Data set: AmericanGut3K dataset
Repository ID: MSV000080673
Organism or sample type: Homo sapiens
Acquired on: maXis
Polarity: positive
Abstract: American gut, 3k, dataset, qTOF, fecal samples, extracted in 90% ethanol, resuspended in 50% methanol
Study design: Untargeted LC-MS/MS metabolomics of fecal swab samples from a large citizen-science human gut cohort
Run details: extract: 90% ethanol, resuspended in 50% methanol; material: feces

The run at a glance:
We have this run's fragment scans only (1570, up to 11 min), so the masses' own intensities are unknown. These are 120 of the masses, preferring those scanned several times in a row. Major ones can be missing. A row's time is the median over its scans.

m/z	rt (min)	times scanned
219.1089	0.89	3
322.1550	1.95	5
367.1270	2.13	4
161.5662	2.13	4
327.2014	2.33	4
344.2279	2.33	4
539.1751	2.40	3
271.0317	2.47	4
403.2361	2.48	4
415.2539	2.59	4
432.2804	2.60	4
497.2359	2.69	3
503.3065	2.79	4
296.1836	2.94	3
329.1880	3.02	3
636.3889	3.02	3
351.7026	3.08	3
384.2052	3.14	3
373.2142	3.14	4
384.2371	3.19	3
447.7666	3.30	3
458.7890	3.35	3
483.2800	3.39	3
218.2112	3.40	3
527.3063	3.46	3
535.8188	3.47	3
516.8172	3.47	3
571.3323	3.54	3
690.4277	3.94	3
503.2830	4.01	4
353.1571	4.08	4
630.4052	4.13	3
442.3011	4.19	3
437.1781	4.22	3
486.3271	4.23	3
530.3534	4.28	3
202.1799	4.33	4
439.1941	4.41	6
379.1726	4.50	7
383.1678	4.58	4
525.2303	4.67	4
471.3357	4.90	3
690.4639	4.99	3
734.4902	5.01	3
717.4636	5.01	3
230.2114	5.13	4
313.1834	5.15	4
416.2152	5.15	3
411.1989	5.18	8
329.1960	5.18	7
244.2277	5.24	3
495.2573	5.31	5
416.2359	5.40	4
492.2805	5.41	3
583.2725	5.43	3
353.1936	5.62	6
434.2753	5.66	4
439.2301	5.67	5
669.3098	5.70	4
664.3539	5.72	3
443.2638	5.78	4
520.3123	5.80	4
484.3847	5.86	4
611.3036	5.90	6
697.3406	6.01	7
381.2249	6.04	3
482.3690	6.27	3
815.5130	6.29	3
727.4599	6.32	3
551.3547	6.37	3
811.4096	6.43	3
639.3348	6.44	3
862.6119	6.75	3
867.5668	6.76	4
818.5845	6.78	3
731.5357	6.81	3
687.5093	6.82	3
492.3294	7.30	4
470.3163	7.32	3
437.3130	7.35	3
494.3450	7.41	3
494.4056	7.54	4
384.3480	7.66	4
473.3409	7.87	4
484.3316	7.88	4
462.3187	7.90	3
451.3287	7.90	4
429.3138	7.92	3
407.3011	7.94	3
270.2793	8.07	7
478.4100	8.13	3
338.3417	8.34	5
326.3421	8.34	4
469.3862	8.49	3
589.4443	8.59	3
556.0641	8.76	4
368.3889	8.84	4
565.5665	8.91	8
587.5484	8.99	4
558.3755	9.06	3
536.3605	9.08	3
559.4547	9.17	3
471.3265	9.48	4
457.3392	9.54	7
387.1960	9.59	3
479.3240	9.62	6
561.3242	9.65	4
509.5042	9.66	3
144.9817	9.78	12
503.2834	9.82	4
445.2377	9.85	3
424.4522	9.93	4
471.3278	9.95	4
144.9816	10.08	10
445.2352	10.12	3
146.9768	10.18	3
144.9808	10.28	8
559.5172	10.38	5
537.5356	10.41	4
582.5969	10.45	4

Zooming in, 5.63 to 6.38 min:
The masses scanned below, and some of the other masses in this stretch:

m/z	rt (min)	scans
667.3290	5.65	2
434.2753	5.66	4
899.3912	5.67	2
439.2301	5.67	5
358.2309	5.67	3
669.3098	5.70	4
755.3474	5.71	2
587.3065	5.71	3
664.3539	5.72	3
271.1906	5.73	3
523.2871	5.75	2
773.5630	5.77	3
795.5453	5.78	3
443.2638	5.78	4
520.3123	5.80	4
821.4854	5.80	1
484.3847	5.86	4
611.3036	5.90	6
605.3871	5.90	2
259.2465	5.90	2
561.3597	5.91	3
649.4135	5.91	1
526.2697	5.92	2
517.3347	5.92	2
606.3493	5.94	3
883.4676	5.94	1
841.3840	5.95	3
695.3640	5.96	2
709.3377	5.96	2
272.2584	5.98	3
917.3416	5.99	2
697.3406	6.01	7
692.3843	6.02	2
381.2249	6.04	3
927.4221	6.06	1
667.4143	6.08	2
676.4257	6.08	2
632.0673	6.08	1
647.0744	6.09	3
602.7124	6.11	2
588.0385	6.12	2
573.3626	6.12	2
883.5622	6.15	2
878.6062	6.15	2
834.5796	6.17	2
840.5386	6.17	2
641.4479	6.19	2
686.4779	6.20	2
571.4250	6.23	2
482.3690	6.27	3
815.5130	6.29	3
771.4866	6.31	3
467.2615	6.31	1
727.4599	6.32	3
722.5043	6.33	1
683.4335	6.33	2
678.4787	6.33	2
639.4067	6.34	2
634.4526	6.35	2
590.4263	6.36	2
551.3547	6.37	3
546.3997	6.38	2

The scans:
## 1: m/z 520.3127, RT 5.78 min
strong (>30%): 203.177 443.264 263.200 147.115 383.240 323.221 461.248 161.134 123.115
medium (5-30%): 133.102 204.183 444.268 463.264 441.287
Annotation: The ion is C25H46NO10+. A better scan would help confirm this.

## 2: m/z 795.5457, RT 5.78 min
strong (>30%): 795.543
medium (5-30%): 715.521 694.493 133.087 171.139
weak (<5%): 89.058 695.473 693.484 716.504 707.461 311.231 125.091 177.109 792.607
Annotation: Ion formula probably C39H80NaO14+. Another ion of the same compound would help confirm this.

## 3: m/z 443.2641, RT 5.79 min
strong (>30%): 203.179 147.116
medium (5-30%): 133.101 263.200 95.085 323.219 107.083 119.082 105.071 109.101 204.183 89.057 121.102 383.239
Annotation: Ion formula probably C23H39O8+.
Chance of each structure for C23H38O8 [M+H]+:
Cochliobolin E, CC(=O)OCC1C2C(COC3OC(CO)C(O)C(O)C3O)=C(C)C1(C)CCC2C(C)C, p=0.11
something else, p=0.89
Fragment ions:
95.085 C7H11+
109.101 C8H13+
121.102 C9H13+
133.101 C10H13+
147.116 C11H15+
203.179 C15H23+
263.200 C17H27O2+
323.219 C19H31O4+

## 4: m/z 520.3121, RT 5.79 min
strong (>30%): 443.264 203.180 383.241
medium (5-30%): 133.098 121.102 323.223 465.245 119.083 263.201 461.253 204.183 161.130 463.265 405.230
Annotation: The ion is C25H46NO10+. A better scan would help confirm this.
Fragment ions:
203.180 C15H23+
263.201 C17H27O2+
323.223 C22H29NO+•
383.241 C21H35O6+
443.264 C23H39O8+ (loss of C2H7NO2)

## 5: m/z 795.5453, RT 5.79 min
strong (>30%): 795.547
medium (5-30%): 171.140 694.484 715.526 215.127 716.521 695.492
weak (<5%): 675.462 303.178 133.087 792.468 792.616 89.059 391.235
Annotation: Ion formula probably C39H80NaO14+. Another ion of the same compound would help confirm this.

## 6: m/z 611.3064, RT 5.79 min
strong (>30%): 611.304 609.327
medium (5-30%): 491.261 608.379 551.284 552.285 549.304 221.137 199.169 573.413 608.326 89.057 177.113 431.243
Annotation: Ion formula probably C29H48NaO12+. A better scan would help confirm this.

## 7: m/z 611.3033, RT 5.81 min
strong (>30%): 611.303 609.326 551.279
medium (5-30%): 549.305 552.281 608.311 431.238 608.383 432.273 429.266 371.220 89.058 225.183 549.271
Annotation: Ion formula probably C29H48NaO12+.

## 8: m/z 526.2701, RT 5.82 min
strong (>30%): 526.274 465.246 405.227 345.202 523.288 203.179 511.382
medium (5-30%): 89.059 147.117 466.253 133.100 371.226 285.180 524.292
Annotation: Low-mass fragments fit 147.117 C11H15+, 133.100 C10H13+, 89.059 C4H9O2+. Commonly read as 89.059 (polyethylene glycol unit), though other structures fit. Formula: undetermined. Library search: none.

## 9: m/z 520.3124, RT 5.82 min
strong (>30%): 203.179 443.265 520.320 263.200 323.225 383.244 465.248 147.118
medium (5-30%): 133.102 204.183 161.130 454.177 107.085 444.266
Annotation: Low-mass fragments fit 133.102 C10H13+, 107.085 C8H11+. Formula: undetermined. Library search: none.

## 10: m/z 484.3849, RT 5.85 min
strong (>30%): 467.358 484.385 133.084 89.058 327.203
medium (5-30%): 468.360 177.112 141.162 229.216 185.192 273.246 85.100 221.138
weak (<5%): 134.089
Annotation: Ion C24H54NO8+, likely [M+NH4]+ of C24H50O8; structure open. A better scan would help confirm this.
Chance of each structure for C24H50O8 [M+NH4]+:
CCCCCCCCCCOCCOCCOCCOCCOCCOCCOCCO, p=0.24
CCCCCCCCCCC(O)COCCOCCOCCOCCOCCOCCO, p=0.04
CCCCCC(CCCC)OCCOCCOCCOCCOCCOCCOCCO, p=0.03
something else, p=0.69
Fragment ions:
85.100 C6H13+
221.138 C10H21O5+
229.216 C14H29O2+
327.203 C14H31O8+
467.358 C24H51O8+ (loss of NH3)
484.385 precursor

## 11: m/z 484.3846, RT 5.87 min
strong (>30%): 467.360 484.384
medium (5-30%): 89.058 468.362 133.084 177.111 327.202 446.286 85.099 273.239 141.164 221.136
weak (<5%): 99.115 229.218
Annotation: Ion formula probably C24H54NO8+. A better scan would help confirm this.
Chance of each structure for C24H50O8 [M+NH4]+:
CCCCCCCCCCOCCOCCOCCOCCOCCOCCOCCO, p=0.24
something else, p=0.76
Fragment ions:
141.164 C10H21+
327.202 C14H31O8+
467.360 C24H51O8+ (loss of NH3)
484.384 precursor

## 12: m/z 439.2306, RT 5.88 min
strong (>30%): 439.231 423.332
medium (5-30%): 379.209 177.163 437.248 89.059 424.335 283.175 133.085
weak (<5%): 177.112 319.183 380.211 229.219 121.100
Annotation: Ion C21H36NaO8+, likely [M+Na]+ of C21H36O8; structure open.

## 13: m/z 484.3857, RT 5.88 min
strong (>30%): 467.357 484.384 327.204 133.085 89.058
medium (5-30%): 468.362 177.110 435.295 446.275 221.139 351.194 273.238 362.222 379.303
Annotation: Ion formula probably C24H54NO8+. A better scan would help confirm this.
Chance of each structure for C24H50O8 [M+NH4]+:
CCCCCCCCCCOCCOCCOCCOCCOCCOCCOCCO, p=0.24
something else, p=0.76
Fragment ions:
133.085 C6H13O3+
221.139 C10H21O5+
379.303 C20H43O6+
467.357 C24H51O8+ (loss of NH3)
484.384 precursor

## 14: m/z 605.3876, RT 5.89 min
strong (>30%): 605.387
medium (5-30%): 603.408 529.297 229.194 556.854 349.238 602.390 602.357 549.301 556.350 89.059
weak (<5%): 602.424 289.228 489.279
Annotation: Ion formula probably C29H58NaO11+. Another ion of the same compound would help confirm this.

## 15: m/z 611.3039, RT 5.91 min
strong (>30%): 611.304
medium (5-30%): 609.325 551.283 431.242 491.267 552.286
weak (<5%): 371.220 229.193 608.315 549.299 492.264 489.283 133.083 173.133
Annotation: Ion formula probably C29H48NaO12+. A better scan would help confirm this.

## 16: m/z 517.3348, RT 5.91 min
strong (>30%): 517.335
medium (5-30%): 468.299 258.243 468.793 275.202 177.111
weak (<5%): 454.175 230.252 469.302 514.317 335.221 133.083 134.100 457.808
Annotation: Formula: undetermined. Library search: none.

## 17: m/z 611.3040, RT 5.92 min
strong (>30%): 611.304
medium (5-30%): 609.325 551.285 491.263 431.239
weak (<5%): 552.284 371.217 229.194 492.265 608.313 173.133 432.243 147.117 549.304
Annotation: Ion formula probably C29H48NaO12+. A better scan would help confirm this.
Fragment ions:
147.117 C11H15+
173.133 C13H17+
229.194 C17H25+
371.217 C21H32NaO4+
431.239 C23H36NaO6+
549.304 C28H46NaO9+ (loss of CH2O3)
611.304 precursor

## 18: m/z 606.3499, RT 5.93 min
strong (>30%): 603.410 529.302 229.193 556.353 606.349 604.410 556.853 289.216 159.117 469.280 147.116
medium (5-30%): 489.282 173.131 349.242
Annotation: Ion formula probably C29H52NO12+. A better scan would help confirm this.
Fragment ions:
147.116 C11H15+
159.117 C12H15+
173.131 C13H17+
229.193 C17H25+
289.216 C19H29O2+
469.280 C25H41O8+
489.282 C28H41O7+
529.302 C27H45O10+ (loss of C2H7NO2)
606.349 precursor

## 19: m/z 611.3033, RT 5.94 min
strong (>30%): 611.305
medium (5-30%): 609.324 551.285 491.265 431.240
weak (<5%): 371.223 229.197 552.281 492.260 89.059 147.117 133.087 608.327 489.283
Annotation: Ion formula probably C29H48NaO12+. A better scan would help confirm this.
Fragment ions:
89.059 C4H9O2+
147.117 C11H15+
431.240 C23H36NaO6+
491.265 C27H39O8+
611.305 precursor

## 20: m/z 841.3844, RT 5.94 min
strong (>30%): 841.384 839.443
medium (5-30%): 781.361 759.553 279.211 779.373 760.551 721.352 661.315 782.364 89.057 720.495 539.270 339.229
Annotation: Ion formula probably C41H54N8NaO10+. A better scan would help confirm this.

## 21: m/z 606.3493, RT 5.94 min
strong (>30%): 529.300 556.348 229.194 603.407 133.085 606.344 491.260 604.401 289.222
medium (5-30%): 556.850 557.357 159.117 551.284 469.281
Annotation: Ion formula probably C29H52NO12+. A better scan would help confirm this.
Fragment ions:
133.085 C6H13O3+
159.117 C12H15+
229.194 C17H25+
491.260 C27H39O8+
529.300 C27H45O10+ (loss of C2H7NO2)
606.344 precursor

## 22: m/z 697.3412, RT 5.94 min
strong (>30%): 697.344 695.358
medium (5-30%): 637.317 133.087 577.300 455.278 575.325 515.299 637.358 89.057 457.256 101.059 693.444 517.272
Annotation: Losses from the precursor: C2H4O2 to 637.317. Low-mass fragments fit 133.087 C6H13O3+. Commonly read as 133.087 (polyethylene glycol unit), though other structures fit. Formula: undetermined. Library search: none.

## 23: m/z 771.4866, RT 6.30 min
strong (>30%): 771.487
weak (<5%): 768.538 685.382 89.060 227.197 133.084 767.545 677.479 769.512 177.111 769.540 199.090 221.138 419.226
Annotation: Ion formula probably C39H72NaO13+. A better scan would help confirm this.

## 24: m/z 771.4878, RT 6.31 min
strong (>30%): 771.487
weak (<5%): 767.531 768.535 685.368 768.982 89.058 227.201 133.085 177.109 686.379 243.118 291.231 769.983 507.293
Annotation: Ion C39H72NaO13+, likely [M+Na]+ of C39H72O13; structure open.

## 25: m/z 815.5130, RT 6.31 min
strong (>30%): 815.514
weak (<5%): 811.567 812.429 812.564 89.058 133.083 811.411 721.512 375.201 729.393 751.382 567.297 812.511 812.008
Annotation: Ion formula probably C41H76NaO14+. Another ion of the same compound would help confirm this.

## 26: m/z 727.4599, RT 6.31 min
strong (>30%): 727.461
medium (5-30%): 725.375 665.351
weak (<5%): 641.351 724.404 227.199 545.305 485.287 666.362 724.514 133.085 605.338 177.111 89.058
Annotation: Ion formula probably C37H68NaO12+. Another ion of the same compound would help confirm this.

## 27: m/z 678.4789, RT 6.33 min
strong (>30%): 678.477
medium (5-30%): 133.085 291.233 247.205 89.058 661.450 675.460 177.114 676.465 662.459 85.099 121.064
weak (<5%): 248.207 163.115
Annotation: Ion formula probably C35H68NO11+.
Fragment ions:
121.064 C8H9O+
133.085 C6H13O3+
247.205 C17H27O+
291.233 C19H31O2+
661.450 C35H65O11+ (loss of NH3)
678.477 precursor

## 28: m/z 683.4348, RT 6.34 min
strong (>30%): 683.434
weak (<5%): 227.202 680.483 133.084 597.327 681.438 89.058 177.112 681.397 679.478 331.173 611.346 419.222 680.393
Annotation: Ion formula probably C35H64NaO11+. Another ion of the same compound would help confirm this.

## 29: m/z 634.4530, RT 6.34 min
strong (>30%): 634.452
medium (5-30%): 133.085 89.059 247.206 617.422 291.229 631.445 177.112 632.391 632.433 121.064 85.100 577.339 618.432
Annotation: [M+NH4]+ of C33H60O10: Nonoxynol-9, CCCCCCCCCc1ccc(OCCOCCOCCOCCOCCOCCOCCOCCOCCO)cc1, or an isomer much like it.
Chance of each structure for C33H60O10 [M+NH4]+:
Nonoxynol-9, CCCCCCCCCc1ccc(OCCOCCOCCOCCOCCOCCOCCOCCOCCO)cc1, p=0.24
CCC(C)CC(C)(CC)c1ccc(OCCOCCOCCOCCOCCOCCOCCOCCOCCO)cc1, p=0.08
CCC(C)CCC(CC)c1ccc(OCCOCCOCCOCCOCCOCCOCCOCCOCCO)cc1, p=0.04
CCCCCC(C)(CC)c1ccc(OCCOCCOCCOCCOCCOCCOCCOCCOCCO)cc1, p=0.03
something else, p=0.61
Fragment ions:
85.100 C6H13+
89.059 C4H9O2+
121.064 C8H9O+
133.085 C6H13O3+
247.206 C17H27O+
617.422 C33H61O10+ (loss of NH3)
634.452 precursor

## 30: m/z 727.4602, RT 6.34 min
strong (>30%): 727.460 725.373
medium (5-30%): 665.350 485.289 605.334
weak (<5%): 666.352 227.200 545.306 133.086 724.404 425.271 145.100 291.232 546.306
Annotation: The ion is C37H68NaO12+. Another ion of the same compound would help confirm this.

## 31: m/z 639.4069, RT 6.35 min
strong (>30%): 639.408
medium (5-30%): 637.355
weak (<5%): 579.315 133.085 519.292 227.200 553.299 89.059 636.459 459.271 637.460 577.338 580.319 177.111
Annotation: Comes out with scan 29, and together they fit one molecule, C33H60O10, as [M+NH4]+ there and [M+Na]+ here. The ion is then C33H60NaO10+.

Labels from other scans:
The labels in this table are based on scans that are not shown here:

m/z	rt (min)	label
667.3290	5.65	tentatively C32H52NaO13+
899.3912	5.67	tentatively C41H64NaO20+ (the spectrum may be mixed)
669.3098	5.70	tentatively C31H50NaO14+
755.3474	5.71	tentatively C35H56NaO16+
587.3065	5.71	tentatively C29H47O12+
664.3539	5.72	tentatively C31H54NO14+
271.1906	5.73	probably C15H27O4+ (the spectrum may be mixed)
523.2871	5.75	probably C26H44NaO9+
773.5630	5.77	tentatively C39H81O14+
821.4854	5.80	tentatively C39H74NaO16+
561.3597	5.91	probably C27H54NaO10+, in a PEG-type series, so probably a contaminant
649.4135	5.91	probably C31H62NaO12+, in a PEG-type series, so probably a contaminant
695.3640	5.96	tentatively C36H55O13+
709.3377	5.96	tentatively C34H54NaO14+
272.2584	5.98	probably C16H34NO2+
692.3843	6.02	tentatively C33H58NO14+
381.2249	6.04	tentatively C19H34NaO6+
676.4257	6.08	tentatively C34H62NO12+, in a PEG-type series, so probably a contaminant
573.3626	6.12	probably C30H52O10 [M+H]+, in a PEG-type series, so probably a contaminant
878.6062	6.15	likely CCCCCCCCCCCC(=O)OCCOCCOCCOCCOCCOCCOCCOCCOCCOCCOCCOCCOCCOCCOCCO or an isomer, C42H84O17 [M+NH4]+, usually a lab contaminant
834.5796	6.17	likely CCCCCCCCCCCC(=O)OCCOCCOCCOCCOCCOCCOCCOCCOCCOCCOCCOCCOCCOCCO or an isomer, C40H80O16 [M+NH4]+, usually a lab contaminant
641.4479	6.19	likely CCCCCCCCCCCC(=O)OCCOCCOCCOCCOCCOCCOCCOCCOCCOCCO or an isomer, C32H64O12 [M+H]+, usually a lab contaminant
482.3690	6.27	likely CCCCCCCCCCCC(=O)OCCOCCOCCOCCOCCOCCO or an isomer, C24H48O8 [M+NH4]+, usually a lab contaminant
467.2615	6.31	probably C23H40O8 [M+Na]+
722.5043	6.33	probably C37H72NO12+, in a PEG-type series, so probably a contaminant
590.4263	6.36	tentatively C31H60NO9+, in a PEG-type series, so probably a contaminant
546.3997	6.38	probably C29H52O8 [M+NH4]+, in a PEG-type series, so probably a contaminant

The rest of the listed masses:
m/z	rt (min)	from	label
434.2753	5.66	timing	probably [M+NH4]+ of the molecule that gives 439.2301 (C21H36O8)
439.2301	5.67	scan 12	probably C21H36O8 [M+Na]+
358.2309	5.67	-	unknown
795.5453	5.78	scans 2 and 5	tentatively C39H80NaO14+
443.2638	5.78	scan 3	tentatively C23H39O8+
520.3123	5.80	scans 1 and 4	probably C25H46NO10+
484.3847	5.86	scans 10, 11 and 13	probably C24H50O8 [M+NH4]+
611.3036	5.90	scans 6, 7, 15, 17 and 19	tentatively C29H48NaO12+
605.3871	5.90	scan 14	tentatively C29H58NaO11+, in a PEG-type series, so probably a contaminant
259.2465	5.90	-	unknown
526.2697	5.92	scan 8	unknown
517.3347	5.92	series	probably a PEG-type polymer or detergent, one of a series 44.026 Da apart in neutral mass
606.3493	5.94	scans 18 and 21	tentatively C29H52NO12+
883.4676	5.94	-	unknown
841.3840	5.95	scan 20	tentatively C41H54N8NaO10+
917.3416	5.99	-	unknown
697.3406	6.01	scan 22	unknown
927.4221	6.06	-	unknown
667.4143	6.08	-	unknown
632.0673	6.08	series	probably a PEG-type polymer or detergent, one of a series 44.026 Da apart in neutral mass
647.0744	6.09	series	probably a PEG-type polymer or detergent, one of a series 44.026 Da apart in neutral mass
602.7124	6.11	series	probably a PEG-type polymer or detergent, one of a series 44.026 Da apart in neutral mass
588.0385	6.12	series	probably a PEG-type polymer or detergent, one of a series 44.026 Da apart in neutral mass
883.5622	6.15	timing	probably [M+Na]+ of the molecule that gives 878.6062 (C42H84O17), usually a lab contaminant
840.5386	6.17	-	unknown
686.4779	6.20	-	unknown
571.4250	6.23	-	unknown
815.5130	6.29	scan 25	tentatively C41H76NaO14+, in a PEG-type series, so probably a contaminant
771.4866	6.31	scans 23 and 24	probably C39H72O13 [M+Na]+, in a PEG-type series, so probably a contaminant
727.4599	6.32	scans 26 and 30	tentatively C37H68NaO12+, in a PEG-type series, so probably a contaminant
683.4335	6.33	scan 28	tentatively C35H64NaO11+, in a PEG-type series, so probably a contaminant
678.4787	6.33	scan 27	tentatively C35H68NO11+, in a PEG-type series, so probably a contaminant
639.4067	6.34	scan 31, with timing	probably [M+Na]+ of the molecule that gives 634.4526 (Nonoxynol-9 or an isomer), usually a lab contaminant
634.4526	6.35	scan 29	Nonoxynol-9 or an isomer, C33H60O10 [M+NH4]+, usually a lab contaminant
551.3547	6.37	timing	probably [M+Na]+ of the molecule that gives 546.3997 (C29H52O8), in a PEG-type series, so probably a contaminant

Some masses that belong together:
- At 5.67 min, 2 masses probably come from one molecule, C21H36O8: 439.2301 [M+Na]+ and 434.2753 [M+NH4]+.
- At 6.15 min, 2 masses probably come from one molecule, likely CCCCCCCCCCCC(=O)OCCOCCOCCOCCOCCOCCOCCOCCOCCOCCOCCOCCOCCOCCOCCO or an isomer (C42H84O17), usually a lab contaminant: 878.6062 [M+NH4]+ and 883.5622 [M+Na]+.
- At 6.35 min, 2 masses probably come from one molecule, Nonoxynol-9 or an isomer (C33H60O10), usually a lab contaminant: 634.4526 [M+NH4]+ and 639.4067 [M+Na]+.
- At 6.38 min, 2 masses probably come from one molecule, C29H52O8, in a PEG-type series, so probably a contaminant: 546.3997 [M+NH4]+ and 551.3547 [M+Na]+.